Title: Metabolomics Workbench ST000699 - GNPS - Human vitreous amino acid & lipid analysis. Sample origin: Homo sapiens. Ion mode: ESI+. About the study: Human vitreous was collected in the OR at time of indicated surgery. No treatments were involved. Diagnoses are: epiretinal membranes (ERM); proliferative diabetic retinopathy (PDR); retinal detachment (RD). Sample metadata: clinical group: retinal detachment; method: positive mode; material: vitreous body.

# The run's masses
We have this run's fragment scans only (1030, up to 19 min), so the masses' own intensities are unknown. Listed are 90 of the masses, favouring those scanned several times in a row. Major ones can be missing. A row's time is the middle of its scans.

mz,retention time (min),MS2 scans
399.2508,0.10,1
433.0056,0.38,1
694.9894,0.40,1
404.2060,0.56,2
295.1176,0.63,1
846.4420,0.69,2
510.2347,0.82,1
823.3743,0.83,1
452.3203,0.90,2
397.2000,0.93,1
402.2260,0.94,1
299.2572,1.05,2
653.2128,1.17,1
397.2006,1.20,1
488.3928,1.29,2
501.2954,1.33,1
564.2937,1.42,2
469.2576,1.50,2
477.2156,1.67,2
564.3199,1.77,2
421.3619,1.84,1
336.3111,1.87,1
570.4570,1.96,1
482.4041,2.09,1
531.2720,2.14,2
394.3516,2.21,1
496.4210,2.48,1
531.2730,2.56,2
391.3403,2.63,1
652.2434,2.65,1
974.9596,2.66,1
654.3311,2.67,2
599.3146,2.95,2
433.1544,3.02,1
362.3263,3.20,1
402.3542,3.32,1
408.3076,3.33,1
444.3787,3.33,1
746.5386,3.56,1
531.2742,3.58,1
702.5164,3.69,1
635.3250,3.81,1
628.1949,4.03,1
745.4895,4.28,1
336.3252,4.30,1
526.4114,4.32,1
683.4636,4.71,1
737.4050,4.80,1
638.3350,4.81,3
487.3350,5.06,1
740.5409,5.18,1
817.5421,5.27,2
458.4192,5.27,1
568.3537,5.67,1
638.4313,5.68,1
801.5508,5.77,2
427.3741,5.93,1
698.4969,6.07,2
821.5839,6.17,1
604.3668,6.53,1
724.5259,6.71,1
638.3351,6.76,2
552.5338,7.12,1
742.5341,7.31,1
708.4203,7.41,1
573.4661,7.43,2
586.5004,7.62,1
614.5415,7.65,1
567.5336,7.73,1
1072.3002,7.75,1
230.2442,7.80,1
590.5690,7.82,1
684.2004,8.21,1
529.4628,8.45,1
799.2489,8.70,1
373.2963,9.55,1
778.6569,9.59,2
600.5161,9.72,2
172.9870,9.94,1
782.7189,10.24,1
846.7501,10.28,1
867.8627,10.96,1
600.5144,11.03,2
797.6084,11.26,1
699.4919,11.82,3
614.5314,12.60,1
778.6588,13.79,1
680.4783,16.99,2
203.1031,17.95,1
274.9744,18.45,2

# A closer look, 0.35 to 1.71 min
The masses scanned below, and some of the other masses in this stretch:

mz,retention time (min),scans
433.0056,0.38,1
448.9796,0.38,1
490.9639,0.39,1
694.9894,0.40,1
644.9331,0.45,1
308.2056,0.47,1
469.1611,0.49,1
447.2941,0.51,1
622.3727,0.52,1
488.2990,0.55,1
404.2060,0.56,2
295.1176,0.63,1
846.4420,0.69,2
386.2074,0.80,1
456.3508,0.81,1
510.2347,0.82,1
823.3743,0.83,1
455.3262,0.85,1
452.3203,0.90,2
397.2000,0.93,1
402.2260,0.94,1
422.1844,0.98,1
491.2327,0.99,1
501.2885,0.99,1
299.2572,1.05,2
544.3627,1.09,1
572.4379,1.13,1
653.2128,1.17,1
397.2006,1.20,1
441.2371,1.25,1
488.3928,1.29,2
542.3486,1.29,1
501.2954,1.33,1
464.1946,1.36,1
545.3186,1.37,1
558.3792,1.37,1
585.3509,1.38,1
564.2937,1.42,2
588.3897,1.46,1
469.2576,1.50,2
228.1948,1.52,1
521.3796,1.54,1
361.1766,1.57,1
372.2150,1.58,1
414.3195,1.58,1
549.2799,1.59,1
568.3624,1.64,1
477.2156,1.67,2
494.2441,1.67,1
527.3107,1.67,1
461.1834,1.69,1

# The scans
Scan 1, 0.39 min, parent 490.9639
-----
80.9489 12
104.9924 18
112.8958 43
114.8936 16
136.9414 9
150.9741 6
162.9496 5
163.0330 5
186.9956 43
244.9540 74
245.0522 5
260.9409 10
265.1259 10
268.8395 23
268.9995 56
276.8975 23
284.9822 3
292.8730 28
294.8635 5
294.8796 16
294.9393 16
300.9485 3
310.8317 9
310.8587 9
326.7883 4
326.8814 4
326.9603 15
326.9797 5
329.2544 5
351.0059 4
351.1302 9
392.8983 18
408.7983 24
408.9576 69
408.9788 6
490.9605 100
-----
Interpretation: Likely inorganic or metal-containing ion.

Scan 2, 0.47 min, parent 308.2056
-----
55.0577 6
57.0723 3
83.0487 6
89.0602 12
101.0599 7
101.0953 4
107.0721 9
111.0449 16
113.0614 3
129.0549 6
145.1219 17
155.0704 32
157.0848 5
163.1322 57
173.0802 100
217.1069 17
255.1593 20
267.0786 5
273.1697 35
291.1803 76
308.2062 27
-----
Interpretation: Ion formula C14H30NO6+; adduct and structure open.
Peak formulas, by exact mass: 83.0487 = C5H7O+; 89.0602 = C4H9O2+; 101.0599 = C5H9O2+; 101.0953 = C6H13O+; 111.0449 = C6H7O2+; 129.0549 = C6H9O3+; 145.1219 = C8H17O2+; 155.0704 = C8H11O3+; 163.1322 = C8H19O3+; 255.1593 = C14H23O4+ (2 H2O + NH3 lost); 273.1697 = C14H25O5+ (H2O + NH3 lost); 291.1803 = C14H27O6+ (NH3 lost); 308.2062 = C14H30NO6+ (precursor)

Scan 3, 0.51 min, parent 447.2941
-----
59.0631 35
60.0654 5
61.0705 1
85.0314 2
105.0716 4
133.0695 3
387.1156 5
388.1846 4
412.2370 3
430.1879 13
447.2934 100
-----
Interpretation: Best ion formula, uncertain: C21H44NaO8+. Another ion of the same compound would help confirm this.

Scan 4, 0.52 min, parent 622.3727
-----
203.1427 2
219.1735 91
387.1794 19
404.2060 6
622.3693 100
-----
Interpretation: Formula candidates: C37H52NO7+, score 0.46. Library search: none.

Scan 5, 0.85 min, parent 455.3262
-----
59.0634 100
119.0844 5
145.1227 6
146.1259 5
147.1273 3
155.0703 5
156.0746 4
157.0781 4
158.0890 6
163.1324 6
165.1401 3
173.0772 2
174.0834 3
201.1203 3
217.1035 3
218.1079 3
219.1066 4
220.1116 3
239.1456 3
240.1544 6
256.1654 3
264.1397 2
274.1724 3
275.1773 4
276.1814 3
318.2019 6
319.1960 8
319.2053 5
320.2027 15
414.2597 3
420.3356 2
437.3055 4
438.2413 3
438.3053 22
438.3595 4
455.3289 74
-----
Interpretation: Low-mass fragments fit 163.1324 C8H19O3+, 145.1227 C8H17O2+. No formula scored well. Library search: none.

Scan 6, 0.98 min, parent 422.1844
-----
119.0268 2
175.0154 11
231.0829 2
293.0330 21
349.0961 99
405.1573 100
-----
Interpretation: No formula scored well. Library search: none.

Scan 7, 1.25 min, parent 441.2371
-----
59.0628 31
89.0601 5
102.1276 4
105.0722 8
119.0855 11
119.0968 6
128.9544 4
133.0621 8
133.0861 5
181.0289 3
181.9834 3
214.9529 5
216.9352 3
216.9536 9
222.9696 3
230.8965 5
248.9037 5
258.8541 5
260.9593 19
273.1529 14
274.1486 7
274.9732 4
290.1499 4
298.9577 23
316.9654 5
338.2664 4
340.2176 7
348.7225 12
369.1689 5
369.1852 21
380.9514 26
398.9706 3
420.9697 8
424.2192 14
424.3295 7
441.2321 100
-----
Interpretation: Low-mass fragments fit 119.0855 C9H11+, 102.1276 C6H16N+, 89.0601 C4H9O2+. No formula scored well. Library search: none.

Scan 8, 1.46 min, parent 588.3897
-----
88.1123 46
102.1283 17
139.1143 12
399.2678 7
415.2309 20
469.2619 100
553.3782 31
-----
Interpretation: Low-mass fragments fit 102.1283 C6H16N+, 88.1123 C5H14N+. No formula scored well. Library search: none.

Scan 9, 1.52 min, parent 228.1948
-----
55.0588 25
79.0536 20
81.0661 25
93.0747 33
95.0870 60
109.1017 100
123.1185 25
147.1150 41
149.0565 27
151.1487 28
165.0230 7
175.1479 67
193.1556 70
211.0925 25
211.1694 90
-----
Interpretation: Losses from the precursor: NH3 to 211.1694. Low-mass fragments fit 151.1487 C11H19+, 109.1017 C8H13+. No formula scored well. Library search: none.

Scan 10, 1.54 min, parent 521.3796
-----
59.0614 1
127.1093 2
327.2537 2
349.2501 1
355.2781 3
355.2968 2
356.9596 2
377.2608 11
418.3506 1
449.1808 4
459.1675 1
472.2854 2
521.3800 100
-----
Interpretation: Ion formula C29H54NaO6+; adduct and structure open. This scan alone may not settle the call.

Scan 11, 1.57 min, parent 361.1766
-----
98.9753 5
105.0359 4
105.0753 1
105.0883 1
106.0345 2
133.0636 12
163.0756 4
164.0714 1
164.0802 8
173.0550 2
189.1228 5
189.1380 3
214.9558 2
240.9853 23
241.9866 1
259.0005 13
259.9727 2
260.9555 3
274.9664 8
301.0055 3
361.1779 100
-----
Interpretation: Ion formula C22H26NaO3+; adduct and structure open. Another ion of the same compound would help confirm this.

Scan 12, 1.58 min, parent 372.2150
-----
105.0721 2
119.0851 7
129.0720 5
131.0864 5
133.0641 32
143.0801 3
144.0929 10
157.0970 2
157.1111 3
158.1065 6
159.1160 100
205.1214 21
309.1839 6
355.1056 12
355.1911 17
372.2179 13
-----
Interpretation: Losses from the precursor: NH3 to 355.1911. Low-mass fragments fit 131.0864 C10H11+, 119.0851 C9H11+. No formula scored well. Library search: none.

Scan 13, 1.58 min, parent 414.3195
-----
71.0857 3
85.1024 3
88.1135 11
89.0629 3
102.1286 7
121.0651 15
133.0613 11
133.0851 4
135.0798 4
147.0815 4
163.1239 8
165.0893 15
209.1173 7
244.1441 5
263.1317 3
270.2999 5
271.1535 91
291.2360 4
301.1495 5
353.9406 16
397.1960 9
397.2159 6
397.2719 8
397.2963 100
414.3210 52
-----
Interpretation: Likely formula C23H40O5 ([M+NH4]+, ion C23H44NO5+). This scan alone may not settle the call.
Peak formulas, by exact mass: 121.0651 = C8H9O+; 209.1173 = C12H17O3+; 271.1535 = C14H23O5+; 397.2963 = C23H41O5+ (NH3 lost); 414.3210 = C23H44NO5+ (precursor)
Structure candidates for C23H40O5 [M+NH4]+, most likely first: CCCCCCC(C)(C)c1ccc(OCCOCCOCCOCCO)cc1: 30%; nonoxynol 4, CCCCCCCCCc1ccc(OCCOCCOCCOCCO)cc1: 7%; not listed: 63%

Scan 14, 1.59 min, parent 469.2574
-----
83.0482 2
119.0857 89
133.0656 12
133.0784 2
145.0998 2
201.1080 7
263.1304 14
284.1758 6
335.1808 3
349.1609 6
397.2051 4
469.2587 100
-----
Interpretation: Best ion formula, uncertain: C28H37O6+. Another ion of the same compound would help confirm this.
Peak formulas, by exact mass: 119.0857 = C9H11+; 133.0656 = C9H9O+; 469.2587 = C28H37O6+ (precursor)

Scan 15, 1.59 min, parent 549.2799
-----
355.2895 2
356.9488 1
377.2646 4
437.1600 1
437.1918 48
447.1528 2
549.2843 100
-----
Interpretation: Formula candidates: C28H41N2O9+, score 0.14. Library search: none.

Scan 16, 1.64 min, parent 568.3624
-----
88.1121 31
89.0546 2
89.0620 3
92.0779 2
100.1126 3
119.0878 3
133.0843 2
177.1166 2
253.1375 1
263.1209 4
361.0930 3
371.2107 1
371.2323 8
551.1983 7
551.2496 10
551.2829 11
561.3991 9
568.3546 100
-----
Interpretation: Low-mass fragments fit 100.1126 C6H14N+, 88.1121 C5H14N+. No formula scored well. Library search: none.

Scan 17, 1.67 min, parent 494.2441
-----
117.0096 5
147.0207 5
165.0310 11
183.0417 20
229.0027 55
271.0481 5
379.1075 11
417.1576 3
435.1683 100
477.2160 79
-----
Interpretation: No formula scored well. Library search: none.

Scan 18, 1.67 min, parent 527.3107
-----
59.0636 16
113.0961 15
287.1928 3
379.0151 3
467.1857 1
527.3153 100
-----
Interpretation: Best ion formula, uncertain: C30H43N2O6+. Another ion of the same compound would help confirm this.

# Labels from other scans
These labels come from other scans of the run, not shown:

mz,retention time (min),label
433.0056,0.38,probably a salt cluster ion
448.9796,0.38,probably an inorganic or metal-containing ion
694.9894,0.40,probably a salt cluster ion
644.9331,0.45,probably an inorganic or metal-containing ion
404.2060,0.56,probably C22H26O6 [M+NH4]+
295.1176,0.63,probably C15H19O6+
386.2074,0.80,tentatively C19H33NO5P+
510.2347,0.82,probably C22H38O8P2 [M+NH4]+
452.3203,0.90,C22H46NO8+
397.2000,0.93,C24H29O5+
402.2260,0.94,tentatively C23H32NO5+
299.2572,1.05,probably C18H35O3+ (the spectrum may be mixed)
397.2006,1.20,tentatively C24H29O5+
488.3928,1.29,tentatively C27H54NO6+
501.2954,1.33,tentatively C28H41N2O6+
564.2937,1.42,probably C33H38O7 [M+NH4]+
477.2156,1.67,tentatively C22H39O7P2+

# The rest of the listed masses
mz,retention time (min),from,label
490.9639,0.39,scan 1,probably an inorganic or metal-containing ion
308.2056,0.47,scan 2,C14H30NO6+
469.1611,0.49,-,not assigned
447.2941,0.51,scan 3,tentatively C21H44NaO8+
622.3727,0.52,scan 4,not assigned
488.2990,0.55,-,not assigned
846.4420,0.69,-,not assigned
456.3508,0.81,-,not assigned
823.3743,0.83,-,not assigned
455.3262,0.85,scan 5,not assigned
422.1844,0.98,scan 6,not assigned
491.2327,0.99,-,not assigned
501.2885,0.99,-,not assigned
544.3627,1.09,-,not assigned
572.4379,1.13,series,"likely a PEG-type polymer or detergent, in a series with steps of C2H4O"
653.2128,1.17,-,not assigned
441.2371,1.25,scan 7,not assigned
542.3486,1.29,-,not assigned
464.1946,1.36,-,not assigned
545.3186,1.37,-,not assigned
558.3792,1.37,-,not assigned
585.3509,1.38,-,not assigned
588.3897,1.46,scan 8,not assigned
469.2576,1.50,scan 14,tentatively C28H37O6+
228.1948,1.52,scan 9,not assigned
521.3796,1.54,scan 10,probably C29H54NaO6+
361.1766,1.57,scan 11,probably C22H26NaO3+
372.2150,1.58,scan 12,not assigned
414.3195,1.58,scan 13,probably C23H40O5 [M+NH4]+
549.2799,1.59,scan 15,not assigned
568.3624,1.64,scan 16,not assigned
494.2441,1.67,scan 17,not assigned
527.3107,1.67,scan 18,tentatively C30H43N2O6+
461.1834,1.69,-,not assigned